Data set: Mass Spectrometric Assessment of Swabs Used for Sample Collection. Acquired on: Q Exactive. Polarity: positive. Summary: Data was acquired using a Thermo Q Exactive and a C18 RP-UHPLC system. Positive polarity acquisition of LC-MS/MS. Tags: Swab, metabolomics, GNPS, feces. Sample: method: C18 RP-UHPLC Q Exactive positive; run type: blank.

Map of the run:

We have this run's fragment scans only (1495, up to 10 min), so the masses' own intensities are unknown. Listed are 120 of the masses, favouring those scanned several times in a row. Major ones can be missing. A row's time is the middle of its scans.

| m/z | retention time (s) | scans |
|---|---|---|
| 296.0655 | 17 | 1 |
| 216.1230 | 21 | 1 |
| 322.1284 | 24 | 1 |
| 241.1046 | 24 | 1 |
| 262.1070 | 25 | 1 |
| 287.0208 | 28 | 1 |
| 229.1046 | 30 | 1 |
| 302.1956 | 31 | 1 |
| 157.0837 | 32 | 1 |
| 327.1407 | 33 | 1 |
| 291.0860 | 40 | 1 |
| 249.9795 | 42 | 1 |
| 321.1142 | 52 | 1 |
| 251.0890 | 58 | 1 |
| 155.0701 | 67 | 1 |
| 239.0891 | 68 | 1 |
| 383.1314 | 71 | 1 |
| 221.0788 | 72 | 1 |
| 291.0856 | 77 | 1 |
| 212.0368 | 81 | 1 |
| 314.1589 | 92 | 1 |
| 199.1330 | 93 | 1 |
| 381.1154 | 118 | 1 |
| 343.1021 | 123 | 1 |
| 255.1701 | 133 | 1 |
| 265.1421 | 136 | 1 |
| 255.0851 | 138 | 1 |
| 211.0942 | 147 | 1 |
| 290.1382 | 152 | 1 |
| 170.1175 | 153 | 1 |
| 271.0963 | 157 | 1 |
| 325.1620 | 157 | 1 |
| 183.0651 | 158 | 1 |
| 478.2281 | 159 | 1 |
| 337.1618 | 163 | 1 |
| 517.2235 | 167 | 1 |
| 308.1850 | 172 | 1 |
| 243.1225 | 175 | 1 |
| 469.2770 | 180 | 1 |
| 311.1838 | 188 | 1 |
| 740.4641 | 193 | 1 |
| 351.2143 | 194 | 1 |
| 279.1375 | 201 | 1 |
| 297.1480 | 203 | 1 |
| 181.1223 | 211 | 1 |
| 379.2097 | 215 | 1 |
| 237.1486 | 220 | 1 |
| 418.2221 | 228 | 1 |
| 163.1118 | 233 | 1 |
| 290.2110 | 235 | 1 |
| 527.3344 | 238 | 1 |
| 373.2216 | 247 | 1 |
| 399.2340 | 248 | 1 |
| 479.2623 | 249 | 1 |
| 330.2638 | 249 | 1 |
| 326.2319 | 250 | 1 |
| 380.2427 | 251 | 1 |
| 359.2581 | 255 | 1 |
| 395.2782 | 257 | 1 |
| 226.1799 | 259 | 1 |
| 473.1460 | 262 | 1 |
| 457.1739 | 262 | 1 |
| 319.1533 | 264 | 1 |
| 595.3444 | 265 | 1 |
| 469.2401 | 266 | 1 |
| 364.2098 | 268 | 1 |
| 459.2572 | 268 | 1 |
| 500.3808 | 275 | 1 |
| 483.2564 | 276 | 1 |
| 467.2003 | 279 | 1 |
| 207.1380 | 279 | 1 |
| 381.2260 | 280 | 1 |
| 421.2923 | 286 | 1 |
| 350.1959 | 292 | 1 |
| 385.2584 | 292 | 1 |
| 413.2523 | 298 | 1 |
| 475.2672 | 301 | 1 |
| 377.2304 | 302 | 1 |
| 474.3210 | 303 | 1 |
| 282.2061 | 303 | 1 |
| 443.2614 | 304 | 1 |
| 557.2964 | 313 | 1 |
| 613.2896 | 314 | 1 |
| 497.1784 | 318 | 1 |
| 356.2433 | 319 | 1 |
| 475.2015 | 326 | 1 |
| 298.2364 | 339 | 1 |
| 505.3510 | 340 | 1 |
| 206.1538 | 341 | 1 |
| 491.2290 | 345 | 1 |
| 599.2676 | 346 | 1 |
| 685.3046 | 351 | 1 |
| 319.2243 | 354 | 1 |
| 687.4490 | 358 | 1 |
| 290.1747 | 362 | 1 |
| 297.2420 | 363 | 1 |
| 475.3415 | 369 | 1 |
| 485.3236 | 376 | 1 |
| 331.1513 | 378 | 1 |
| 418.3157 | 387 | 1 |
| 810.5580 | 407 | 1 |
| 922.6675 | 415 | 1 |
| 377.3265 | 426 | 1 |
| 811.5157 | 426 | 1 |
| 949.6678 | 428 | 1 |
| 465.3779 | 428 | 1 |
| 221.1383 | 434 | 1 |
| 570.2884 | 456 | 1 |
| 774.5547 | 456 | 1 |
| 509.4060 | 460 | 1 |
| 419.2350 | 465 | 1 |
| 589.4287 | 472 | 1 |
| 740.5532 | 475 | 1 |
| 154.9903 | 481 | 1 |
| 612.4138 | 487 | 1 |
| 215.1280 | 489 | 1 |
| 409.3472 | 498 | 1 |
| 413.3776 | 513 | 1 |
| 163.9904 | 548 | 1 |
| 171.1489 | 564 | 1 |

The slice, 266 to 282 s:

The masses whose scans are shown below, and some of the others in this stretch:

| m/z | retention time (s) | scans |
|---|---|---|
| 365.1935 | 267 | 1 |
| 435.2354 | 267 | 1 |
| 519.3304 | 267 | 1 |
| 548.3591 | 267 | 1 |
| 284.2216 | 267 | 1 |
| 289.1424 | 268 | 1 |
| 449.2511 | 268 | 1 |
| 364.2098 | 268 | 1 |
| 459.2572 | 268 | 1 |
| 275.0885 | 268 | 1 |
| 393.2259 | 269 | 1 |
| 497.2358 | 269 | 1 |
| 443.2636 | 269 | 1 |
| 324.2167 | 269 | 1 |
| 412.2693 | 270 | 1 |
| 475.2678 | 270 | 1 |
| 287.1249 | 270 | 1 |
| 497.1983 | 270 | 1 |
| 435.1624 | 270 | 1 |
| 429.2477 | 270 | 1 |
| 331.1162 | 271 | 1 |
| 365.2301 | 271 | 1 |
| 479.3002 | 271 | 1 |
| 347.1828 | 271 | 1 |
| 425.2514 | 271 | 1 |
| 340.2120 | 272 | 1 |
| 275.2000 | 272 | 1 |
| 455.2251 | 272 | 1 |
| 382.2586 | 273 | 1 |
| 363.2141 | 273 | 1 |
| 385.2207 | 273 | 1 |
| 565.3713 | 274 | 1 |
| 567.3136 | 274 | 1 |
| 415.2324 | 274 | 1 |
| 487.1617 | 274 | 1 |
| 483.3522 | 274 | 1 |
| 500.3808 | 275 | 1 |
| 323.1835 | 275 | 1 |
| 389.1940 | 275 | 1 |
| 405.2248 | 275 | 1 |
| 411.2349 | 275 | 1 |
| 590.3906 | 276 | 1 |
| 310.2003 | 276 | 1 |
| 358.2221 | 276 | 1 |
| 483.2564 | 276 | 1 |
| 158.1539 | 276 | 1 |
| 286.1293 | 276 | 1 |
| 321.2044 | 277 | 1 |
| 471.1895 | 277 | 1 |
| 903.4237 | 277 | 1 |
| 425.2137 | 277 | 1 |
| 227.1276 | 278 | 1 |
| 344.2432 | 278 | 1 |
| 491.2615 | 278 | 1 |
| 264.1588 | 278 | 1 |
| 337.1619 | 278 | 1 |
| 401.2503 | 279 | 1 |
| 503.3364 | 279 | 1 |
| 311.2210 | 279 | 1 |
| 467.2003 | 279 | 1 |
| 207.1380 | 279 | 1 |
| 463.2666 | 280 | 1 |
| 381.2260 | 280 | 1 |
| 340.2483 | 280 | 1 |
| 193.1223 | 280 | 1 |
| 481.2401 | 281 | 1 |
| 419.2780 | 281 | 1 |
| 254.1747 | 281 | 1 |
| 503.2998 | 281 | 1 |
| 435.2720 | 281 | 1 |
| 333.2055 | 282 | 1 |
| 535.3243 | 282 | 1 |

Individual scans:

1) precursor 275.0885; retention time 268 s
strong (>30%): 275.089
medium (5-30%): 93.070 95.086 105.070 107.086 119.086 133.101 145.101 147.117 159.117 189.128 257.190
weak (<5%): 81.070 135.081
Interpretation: Likely formula C13H16O5 ([M+Na]+, ion C13H16NaO5+).
Assigned peaks:
275.089 precursor
147.117 C11H15+
145.101 C11H13+
135.081 C9H11O+
133.101 C10H13+
119.086 C9H11+
107.086 C8H11+
105.070 C8H9+
95.086 C7H11+
93.070 C7H9+
81.070 C6H9+

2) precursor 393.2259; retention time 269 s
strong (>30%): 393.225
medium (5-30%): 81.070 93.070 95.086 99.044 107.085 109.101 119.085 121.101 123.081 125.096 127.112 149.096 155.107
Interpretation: Likely formula C20H34O6 ([M+Na]+, ion C20H34NaO6+).
Assigned peaks:
393.225 precursor
155.107 C9H15O2+
149.096 C10H13O+
127.112 C8H15O+
121.101 C9H13+
119.085 C9H11+
109.101 C8H13+
107.085 C8H11+
99.044 C5H7O2+
95.086 C7H11+
93.070 C7H9+
81.070 C6H9+

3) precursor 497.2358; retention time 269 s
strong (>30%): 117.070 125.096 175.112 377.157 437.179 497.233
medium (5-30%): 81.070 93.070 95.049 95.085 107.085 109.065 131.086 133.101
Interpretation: Best ion formula, uncertain: C23H38NaO10+. This ion alone may not settle the call.
Assigned peaks:
497.233 precursor
437.179 C20H30NaO9+ (loss of C3H8O)
377.157 C18H26NaO7+
175.112 C12H15O+
133.101 C10H13+
131.086 C10H11+
117.070 C9H9+
109.065 C7H9O+
107.085 C8H11+
95.085 C7H11+
95.049 C6H7O+
93.070 C7H9+
81.070 C6H9+

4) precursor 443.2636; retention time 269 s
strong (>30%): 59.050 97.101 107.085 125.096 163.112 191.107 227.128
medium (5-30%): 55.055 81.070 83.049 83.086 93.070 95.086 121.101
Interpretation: Composition C23H39O8+; not identified further. A better scan would help confirm this.
Assigned peaks:
227.128 C12H19O4+
191.107 C12H15O2+
163.112 C11H15O+
121.101 C9H13+
107.085 C8H11+
97.101 C7H13+
95.086 C7H11+
93.070 C7H9+
83.086 C6H11+
83.049 C5H7O+
81.070 C6H9+
59.050 C3H7O+
55.055 C4H7+

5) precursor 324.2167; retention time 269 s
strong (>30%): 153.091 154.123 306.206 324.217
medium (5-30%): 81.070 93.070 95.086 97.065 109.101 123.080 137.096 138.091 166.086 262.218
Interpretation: Composition C18H30NO4+; not identified further.
Assigned peaks:
324.217 precursor
306.206 C18H28NO3+ (loss of H2O)
262.218 C17H28NO+ (loss of CH2O3)
166.086 C9H12NO2+
154.123 C9H16NO+
153.091 C9H13O2+
138.091 C8H12NO+
137.096 C9H13O+
109.101 C8H13+
97.065 C6H9O+
95.086 C7H11+
93.070 C7H9+
81.070 C6H9+

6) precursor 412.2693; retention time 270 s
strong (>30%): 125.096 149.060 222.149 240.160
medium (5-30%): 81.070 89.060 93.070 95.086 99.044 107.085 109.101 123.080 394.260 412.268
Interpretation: Best ion formula, uncertain: C22H38NO6+.
Assigned peaks:
412.268 precursor
394.260 C22H36NO5+ (loss of H2O)
240.160 C13H22NO3+
222.149 C13H20NO2+
149.060 C9H9O2+
109.101 C8H13+
107.085 C8H11+
99.044 C5H7O2+
95.086 C7H11+
93.070 C7H9+
81.070 C6H9+

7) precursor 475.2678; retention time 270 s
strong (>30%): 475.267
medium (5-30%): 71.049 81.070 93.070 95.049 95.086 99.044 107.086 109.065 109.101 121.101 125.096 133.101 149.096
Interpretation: Formula only (level 4): ion C27H39O7+; adduct uncertain.
Assigned peaks:
475.267 precursor
149.096 C10H13O+
133.101 C10H13+
121.101 C9H13+
109.101 C8H13+
109.065 C7H9O+
107.086 C8H11+
99.044 C5H7O2+
95.086 C7H11+
95.049 C6H7O+
93.070 C7H9+
81.070 C6H9+
71.049 C4H7O+

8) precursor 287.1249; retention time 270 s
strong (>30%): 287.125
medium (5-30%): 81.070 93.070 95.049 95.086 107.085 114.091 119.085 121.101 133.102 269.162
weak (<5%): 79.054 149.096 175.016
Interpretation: Likely formula C15H20O4 ([M+Na]+, ion C15H20NaO4+).
Assigned peaks:
287.125 precursor
149.096 C10H13O+
133.102 C10H13+
121.101 C9H13+
119.085 C9H11+
107.085 C8H11+
95.086 C7H11+
95.049 C6H7O+
93.070 C7H9+
81.070 C6H9+
79.054 C6H7+

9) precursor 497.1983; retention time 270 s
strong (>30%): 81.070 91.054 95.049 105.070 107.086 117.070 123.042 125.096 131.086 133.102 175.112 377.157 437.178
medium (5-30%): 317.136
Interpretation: Mass differences fit C2H4O2 to 437.178, C6H12O6 to 317.136. By mass alone: 133.102 C10H13+, 131.086 C10H11+, 117.070 C9H9+, 107.086 C8H11+, 105.070 C8H9+, 95.049 C6H7O+, 91.054 C7H7+, 81.070 C6H9+. Candidate ion formulas, none certain: C22H34NaO11+ 0.29; C28H33O6S+ 0.12. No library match.

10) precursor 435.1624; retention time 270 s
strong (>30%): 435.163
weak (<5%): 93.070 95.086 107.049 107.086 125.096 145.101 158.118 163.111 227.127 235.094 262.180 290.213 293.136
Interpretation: Best ion formula, uncertain: C20H28NaO9+. A better scan would help confirm this.
Assigned peaks:
435.163 precursor
293.136 C14H22NaO5+
235.094 C11H16NaO4+
227.127 C12H19O4+
163.111 C11H15O+
145.101 C11H13+
107.086 C8H11+
107.049 C7H7O+
95.086 C7H11+
93.070 C7H9+

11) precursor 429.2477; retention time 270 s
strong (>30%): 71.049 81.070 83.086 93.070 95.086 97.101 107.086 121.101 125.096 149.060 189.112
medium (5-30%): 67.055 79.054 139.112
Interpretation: Likely formula C22H36O8 ([M+H]+, ion C22H37O8+).
Assigned peaks:
189.112 C9H17O4+
149.060 C9H9O2+
139.112 C9H15O+
121.101 C9H13+
107.086 C8H11+
97.101 C7H13+
95.086 C7H11+
93.070 C7H9+
83.086 C6H11+
81.070 C6H9+
79.054 C6H7+
71.049 C4H7O+
67.055 C5H7+

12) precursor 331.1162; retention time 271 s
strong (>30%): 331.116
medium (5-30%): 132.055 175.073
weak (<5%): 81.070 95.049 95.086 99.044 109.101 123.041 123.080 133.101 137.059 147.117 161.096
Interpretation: Best ion formula, uncertain: C16H20NaO6+.
Assigned peaks:
331.116 precursor
175.073 C9H12NaO2+
161.096 C11H13O+
147.117 C11H15+
137.059 C8H9O2+
133.101 C10H13+
123.041 C5H8NaO2+
109.101 C8H13+
99.044 C5H7O2+
95.086 C7H11+
95.049 C6H7O+
81.070 C6H9+

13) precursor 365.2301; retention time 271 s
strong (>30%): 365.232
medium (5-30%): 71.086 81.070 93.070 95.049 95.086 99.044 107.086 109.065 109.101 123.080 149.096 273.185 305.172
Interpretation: Best ion formula, uncertain: C21H33O5+. A better scan would help confirm this.
Assigned peaks:
365.232 precursor
273.185 C18H25O2+ (loss of C3H8O3)
149.096 C10H13O+
109.101 C8H13+
109.065 C7H9O+
107.086 C8H11+
99.044 C5H7O2+
95.086 C7H11+
95.049 C6H7O+
93.070 C7H9+
81.070 C6H9+
71.086 C5H11+

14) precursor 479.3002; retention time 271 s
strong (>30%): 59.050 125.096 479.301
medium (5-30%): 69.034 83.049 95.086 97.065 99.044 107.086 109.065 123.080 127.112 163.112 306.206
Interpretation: Composition C27H43O7+; not identified further.
Assigned peaks:
479.301 precursor
163.112 C11H15O+
127.112 C8H15O+
109.065 C7H9O+
107.086 C8H11+
99.044 C5H7O2+
97.065 C6H9O+
95.086 C7H11+
83.049 C5H7O+
69.034 C4H5O+
59.050 C3H7O+

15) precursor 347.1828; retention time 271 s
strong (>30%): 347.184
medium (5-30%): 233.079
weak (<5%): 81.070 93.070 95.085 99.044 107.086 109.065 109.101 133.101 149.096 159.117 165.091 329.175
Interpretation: Best ion formula, uncertain: C18H28NaO5+.
Assigned peaks:
347.184 precursor
233.079 C11H14NaO4+
165.091 C10H13O2+
159.117 C12H15+
149.096 C10H13O+
133.101 C10H13+
109.101 C8H13+
109.065 C7H9O+
107.086 C8H11+
99.044 C5H7O2+
95.085 C7H11+
93.070 C7H9+
81.070 C6H9+

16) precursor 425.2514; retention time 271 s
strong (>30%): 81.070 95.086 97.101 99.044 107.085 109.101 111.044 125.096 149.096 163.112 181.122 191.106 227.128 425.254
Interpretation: Best ion formula, uncertain: C23H37O7+. This ion alone may not settle the call.
Assigned peaks:
425.254 precursor
227.128 C12H19O4+
191.106 C12H15O2+
181.122 C11H17O2+
163.112 C11H15O+
149.096 C10H13O+
111.044 C6H7O2+
109.101 C8H13+
107.085 C8H11+
99.044 C5H7O2+
97.101 C7H13+
95.086 C7H11+
81.070 C6H9+

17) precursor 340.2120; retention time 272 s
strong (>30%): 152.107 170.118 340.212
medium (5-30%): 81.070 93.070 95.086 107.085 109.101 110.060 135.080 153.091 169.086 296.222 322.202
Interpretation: Best ion formula, uncertain: C18H30NO5+.
Assigned peaks:
340.212 precursor
322.202 C18H28NO4+ (loss of H2O)
296.222 C17H30NO3+ (loss of CO2)
170.118 C9H16NO2+
169.086 C9H13O3+
153.091 C9H13O2+
152.107 C9H14NO+
135.080 C9H11O+
110.060 C6H8NO+
109.101 C8H13+
107.085 C8H11+
95.086 C7H11+
93.070 C7H9+
81.070 C6H9+

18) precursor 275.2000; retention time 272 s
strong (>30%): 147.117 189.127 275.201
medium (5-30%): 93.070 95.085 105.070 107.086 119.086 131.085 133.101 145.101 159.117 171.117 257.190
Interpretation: Composition C18H27O2+; not identified further.
Assigned peaks:
275.201 precursor
257.190 C18H25O+ (loss of H2O)
189.127 C13H17O+ (loss of C5H10O)
171.117 C13H15+
159.117 C12H15+
147.117 C11H15+
145.101 C11H13+
133.101 C10H13+
131.085 C10H11+
119.086 C9H11+
107.086 C8H11+
105.070 C8H9+
95.085 C7H11+
93.070 C7H9+

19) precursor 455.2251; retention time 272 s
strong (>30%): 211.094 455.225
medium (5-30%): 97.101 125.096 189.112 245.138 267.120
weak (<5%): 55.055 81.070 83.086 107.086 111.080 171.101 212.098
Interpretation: Best ion formula, uncertain: C21H36NaO9+.
Assigned peaks:
455.225 precursor
267.120 C12H20NaO5+
245.138 C12H21O5+
211.094 C9H16NaO4+
189.112 C9H17O4+
171.101 C9H15O3+
111.080 C7H11O+
107.086 C8H11+
97.101 C7H13+
83.086 C6H11+
81.070 C6H9+
55.055 C4H7+

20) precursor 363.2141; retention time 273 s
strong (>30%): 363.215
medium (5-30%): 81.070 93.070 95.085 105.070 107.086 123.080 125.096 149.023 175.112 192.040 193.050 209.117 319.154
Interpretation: Best ion formula, uncertain: C21H31O5+.
Assigned peaks:
363.215 precursor
319.154 C18H23O5+ (loss of C3H8)
209.117 C12H17O3+
193.050 C10H9O4+
175.112 C12H15O+
149.023 C8H5O3+
107.086 C8H11+
105.070 C8H9+
95.085 C7H11+
93.070 C7H9+
81.070 C6H9+

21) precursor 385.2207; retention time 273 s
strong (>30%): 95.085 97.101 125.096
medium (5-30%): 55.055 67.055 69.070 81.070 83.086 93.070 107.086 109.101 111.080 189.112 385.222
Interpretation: Best ion formula, uncertain: C20H33O7+. A better scan would help confirm this.
Assigned peaks:
385.222 precursor
189.112 C9H17O4+
111.080 C7H11O+
109.101 C8H13+
107.086 C8H11+
97.101 C7H13+
95.085 C7H11+
93.070 C7H9+
83.086 C6H11+
81.070 C6H9+
69.070 C5H9+
67.055 C5H7+
55.055 C4H7+

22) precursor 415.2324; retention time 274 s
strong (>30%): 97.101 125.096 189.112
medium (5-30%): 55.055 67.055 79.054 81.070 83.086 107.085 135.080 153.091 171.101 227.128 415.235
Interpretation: Composition C21H35O8+; not identified further.
Assigned peaks:
415.235 precursor
227.128 C12H19O4+
189.112 C9H17O4+
171.101 C9H15O3+
153.091 C9H13O2+
135.080 C9H11O+
107.085 C8H11+
97.101 C7H13+
83.086 C6H11+
81.070 C6H9+
79.054 C6H7+
67.055 C5H7+
55.055 C4H7+

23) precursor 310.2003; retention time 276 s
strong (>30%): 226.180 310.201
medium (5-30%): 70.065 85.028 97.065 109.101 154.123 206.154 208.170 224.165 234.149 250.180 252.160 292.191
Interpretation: The ion is best explained as C17H28NO4+.
Assigned peaks:
310.201 precursor
292.191 C17H26NO3+ (loss of H2O)
252.160 C14H22NO3+ (loss of C3H6O)
250.180 C15H24NO2+ (loss of C2H4O2)
234.149 C14H20NO2+ (loss of C3H8O2)
226.180 C13H24NO2+ (loss of C4H4O2)
224.165 C13H22NO2+ (loss of C4H6O2)
208.170 C13H22NO+
206.154 C13H20NO+
154.123 C9H16NO+
109.101 C8H13+
97.065 C6H9O+
85.028 C4H5O2+
70.065 C4H8N+

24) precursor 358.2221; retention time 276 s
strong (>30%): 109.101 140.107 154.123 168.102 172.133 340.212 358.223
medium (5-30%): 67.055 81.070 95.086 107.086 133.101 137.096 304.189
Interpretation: Best formula C18H31NO6 as [M+H]+; not identified further.
Assigned peaks:
358.223 precursor
340.212 C18H30NO5+ (loss of H2O)
172.133 C9H18NO2+
168.102 C9H14NO2+
154.123 C9H16NO+
140.107 C8H14NO+
137.096 C9H13O+
133.101 C10H13+
109.101 C8H13+
107.086 C8H11+
95.086 C7H11+
81.070 C6H9+
67.055 C5H7+

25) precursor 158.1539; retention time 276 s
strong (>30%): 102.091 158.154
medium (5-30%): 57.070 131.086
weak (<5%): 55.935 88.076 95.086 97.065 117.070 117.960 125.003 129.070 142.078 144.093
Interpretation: Likely formula C9H19NO ([M+H]+, ion C9H20NO+).
Assigned peaks:
158.154 precursor
102.091 C5H12NO+ (loss of C4H8)
95.086 C7H11+
88.076 C4H10NO+ (loss of C5H10)
57.070 C4H9+

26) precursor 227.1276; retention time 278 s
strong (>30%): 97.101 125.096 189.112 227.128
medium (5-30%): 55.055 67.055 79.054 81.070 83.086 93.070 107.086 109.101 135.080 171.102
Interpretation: Composition C12H19O4+; not identified further.
Assigned peaks:
227.128 precursor
189.112 C9H17O4+ (loss of C3H2)
171.102 C9H15O3+ (loss of C3H4O)
135.080 C9H11O+ (loss of C3H8O3)
109.101 C8H13+
107.086 C8H11+
97.101 C7H13+
93.070 C7H9+
83.086 C6H11+
81.070 C6H9+
79.054 C6H7+
67.055 C5H7+
55.055 C4H7+

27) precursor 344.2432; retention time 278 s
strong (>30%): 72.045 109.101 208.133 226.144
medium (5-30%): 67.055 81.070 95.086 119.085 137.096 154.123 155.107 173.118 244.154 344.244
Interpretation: Best ion formula, uncertain: C18H34NO5+. This ion alone may not settle the call.
Assigned peaks:
344.244 precursor
244.154 C12H22NO4+
226.144 C12H20NO3+
173.118 C9H17O3+
155.107 C9H15O2+
154.123 C9H16NO+
137.096 C9H13O+
119.085 C9H11+
109.101 C8H13+
95.086 C7H11+
81.070 C6H9+
67.055 C5H7+

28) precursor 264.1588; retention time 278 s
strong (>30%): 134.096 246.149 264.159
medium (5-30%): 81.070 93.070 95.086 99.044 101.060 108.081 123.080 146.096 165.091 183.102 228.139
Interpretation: Composition C15H22NO3+; not identified further.
Assigned peaks:
264.159 precursor
246.149 C15H20NO2+ (loss of H2O)
228.139 C15H18NO+ (loss of 2 H2O)
183.102 C10H15O3+ (loss of C5H7N)
165.091 C10H13O2+ (loss of C5H9NO)
146.096 C10H12N+
134.096 C9H12N+
108.081 C7H10N+
101.060 C5H9O2+
99.044 C5H7O2+
95.086 C7H11+
93.070 C7H9+
81.070 C6H9+

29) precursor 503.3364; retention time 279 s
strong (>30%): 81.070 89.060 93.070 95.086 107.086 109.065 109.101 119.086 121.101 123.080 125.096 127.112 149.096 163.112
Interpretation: Composition C30H47O6+; not identified further.
Assigned peaks:
163.112 C11H15O+
149.096 C10H13O+
127.112 C8H15O+
121.101 C9H13+
119.086 C9H11+
109.101 C8H13+
109.065 C7H9O+
107.086 C8H11+
95.086 C7H11+
93.070 C7H9+
81.070 C6H9+

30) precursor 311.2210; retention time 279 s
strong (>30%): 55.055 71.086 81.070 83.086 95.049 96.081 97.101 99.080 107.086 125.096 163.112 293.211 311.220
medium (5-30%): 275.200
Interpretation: Composition C18H31O4+; not identified further.
Assigned peaks:
311.220 precursor
293.211 C18H29O3+ (loss of H2O)
275.200 C18H27O2+ (loss of 2 H2O)
163.112 C11H15O+
107.086 C8H11+
99.080 C6H11O+
97.101 C7H13+
95.049 C6H7O+
83.086 C6H11+
81.070 C6H9+
71.086 C5H11+
55.055 C4H7+

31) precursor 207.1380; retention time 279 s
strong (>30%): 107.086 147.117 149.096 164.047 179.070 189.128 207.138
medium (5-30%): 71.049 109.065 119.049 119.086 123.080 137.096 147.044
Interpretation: Likely formula C13H18O2 ([M+H]+, ion C13H19O2+).
Assigned peaks:
207.138 precursor
189.128 C13H17O+ (loss of H2O)
149.096 C10H13O+ (loss of C3H6O)
147.117 C11H15+ (loss of C2H4O2)
137.096 C9H13O+ (loss of C4H6O)
119.086 C9H11+ (loss of C4H8O2)
119.049 C8H7O+ (loss of C5H12O)
109.065 C7H9O+ (loss of C6H10O)
107.086 C8H11+
71.049 C4H7O+
Ranked candidates for C13H18O2 [M+H]+:
4-Oxo-b-ionone, CC(=O)C=CC1=C(C)C(=O)CCC1(C)C: 0.07
CC1=CCC2(O1)C(C)=CC(=O)CC2(C)C: 0.06
3,5,5-trimethyl-4-[(E)-3-oxobut-1-enyl]cyclohex-3-en-1-one, CC(=O)C=CC1=C(C)CC(=O)CC1(C)C: 0.05
other: 0.82

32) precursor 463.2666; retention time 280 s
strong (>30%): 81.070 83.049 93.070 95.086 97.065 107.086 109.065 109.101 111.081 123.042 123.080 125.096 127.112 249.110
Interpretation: Best ion formula, uncertain: C24H40NaO7+. This ion alone may not settle the call.
Assigned peaks:
249.110 C12H18NaO4+
127.112 C8H15O+
123.042 C5H8NaO2+
111.081 C7H11O+
109.101 C8H13+
109.065 C7H9O+
107.086 C8H11+
97.065 C6H9O+
95.086 C7H11+
93.070 C7H9+
83.049 C5H7O+
81.070 C6H9+

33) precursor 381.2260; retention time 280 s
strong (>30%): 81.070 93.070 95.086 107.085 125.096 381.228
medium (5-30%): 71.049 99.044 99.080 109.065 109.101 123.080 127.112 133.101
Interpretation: Best ion formula, uncertain: C21H33O6+.
Assigned peaks:
381.228 precursor
133.101 C10H13+
127.112 C8H15O+
109.101 C8H13+
109.065 C7H9O+
107.085 C8H11+
99.080 C6H11O+
99.044 C5H7O2+
95.086 C7H11+
93.070 C7H9+
81.070 C6H9+
71.049 C4H7O+

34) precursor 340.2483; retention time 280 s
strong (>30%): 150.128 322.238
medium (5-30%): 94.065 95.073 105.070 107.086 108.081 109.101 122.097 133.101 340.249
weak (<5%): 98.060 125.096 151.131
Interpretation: Likely formula C19H33NO4 ([M+H]+, ion C19H34NO4+).
Assigned peaks:
340.249 precursor
322.238 C19H32NO3+ (loss of H2O)
150.128 C10H16N+
133.101 C10H13+
122.097 C8H12N+
109.101 C8H13+
108.081 C7H10N+
107.086 C8H11+
105.070 C8H9+
98.060 C5H8NO+
94.065 C6H8N+

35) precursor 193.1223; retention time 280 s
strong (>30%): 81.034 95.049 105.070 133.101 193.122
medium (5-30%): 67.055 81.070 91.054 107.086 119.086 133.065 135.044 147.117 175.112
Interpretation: Composition C12H17O2+; not identified further.
Assigned peaks:
193.122 precursor
175.112 C12H15O+ (loss of H2O)
147.117 C11H15+ (loss of CH2O2)
135.044 C8H7O2+ (loss of C4H10)
133.101 C10H13+ (loss of C2H4O2)
133.065 C9H9O+ (loss of C3H8O)
119.086 C9H11+ (loss of C3H6O2)
107.086 C8H11+ (loss of C4H6O2)
105.070 C8H9+ (loss of C4H8O2)
95.049 C6H7O+ (loss of C6H10O)
91.054 C7H7+
81.070 C6H9+
81.034 C5H5O+
67.055 C5H7+

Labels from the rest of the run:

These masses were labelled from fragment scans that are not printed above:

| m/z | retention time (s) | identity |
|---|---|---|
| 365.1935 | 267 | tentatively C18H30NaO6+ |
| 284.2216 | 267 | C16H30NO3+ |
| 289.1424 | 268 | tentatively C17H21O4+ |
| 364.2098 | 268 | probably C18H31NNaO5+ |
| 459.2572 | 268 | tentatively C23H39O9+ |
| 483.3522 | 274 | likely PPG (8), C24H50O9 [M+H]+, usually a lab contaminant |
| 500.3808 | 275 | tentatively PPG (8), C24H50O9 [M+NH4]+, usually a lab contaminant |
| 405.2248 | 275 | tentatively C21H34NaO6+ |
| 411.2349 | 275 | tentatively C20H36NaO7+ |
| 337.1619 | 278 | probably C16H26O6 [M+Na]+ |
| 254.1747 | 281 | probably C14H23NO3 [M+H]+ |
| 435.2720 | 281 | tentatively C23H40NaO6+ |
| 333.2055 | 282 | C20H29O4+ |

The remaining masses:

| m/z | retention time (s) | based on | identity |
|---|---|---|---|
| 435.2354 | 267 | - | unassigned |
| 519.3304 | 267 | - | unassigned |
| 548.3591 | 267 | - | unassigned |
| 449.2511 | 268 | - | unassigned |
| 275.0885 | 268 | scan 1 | probably C13H16O5 [M+Na]+ |
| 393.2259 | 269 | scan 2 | probably C20H34O6 [M+Na]+ |
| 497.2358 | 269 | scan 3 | tentatively C23H38NaO10+ |
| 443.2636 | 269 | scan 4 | probably C23H39O8+ |
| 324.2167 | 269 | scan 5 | C18H30NO4+ |
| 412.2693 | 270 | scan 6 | tentatively C22H38NO6+ |
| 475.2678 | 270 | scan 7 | C27H39O7+ |
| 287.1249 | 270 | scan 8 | probably C15H20O4 [M+Na]+ |
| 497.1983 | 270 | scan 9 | unassigned |
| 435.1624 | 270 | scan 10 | tentatively C20H28NaO9+ |
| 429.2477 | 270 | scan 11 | probably C22H36O8 [M+H]+ |
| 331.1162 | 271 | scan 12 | tentatively C16H20NaO6+ |
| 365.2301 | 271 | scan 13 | tentatively C21H33O5+ |
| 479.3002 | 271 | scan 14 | C27H43O7+ |
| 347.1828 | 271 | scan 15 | tentatively C18H28NaO5+ |
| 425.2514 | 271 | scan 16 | tentatively C23H37O7+ |
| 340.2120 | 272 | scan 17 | tentatively C18H30NO5+ |
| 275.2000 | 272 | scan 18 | C18H27O2+ |
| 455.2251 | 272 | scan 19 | tentatively C21H36NaO9+ |
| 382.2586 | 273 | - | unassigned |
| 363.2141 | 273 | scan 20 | tentatively C21H31O5+ |
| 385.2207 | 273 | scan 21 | tentatively C20H33O7+ |
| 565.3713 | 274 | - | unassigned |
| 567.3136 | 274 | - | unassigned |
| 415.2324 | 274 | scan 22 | C21H35O8+ |
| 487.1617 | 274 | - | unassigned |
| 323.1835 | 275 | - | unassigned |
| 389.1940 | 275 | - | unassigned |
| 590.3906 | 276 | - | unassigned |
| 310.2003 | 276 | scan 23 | C17H28NO4+ |
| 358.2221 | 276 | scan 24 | probably C18H31NO6 [M+H]+ |
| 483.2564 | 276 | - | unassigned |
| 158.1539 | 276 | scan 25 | probably C9H19NO [M+H]+ |
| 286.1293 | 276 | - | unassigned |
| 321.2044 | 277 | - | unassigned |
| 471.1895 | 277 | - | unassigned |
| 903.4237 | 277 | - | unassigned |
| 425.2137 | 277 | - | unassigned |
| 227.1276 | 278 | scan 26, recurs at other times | C12H19O4+ (perhaps background, or a peak's tail) |
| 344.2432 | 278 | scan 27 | tentatively C18H34NO5+ |
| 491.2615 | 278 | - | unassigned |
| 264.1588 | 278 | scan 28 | C15H22NO3+ |
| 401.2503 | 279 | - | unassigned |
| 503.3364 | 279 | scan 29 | C30H47O6+ |
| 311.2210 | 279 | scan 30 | C18H31O4+ |
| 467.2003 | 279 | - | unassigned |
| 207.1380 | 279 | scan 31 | probably C13H18O2 [M+H]+ |
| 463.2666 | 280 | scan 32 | tentatively C24H40NaO7+ |
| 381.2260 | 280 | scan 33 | tentatively C21H33O6+ |
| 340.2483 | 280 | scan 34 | probably C19H33NO4 [M+H]+ |
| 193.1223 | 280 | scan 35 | C12H17O2+ |
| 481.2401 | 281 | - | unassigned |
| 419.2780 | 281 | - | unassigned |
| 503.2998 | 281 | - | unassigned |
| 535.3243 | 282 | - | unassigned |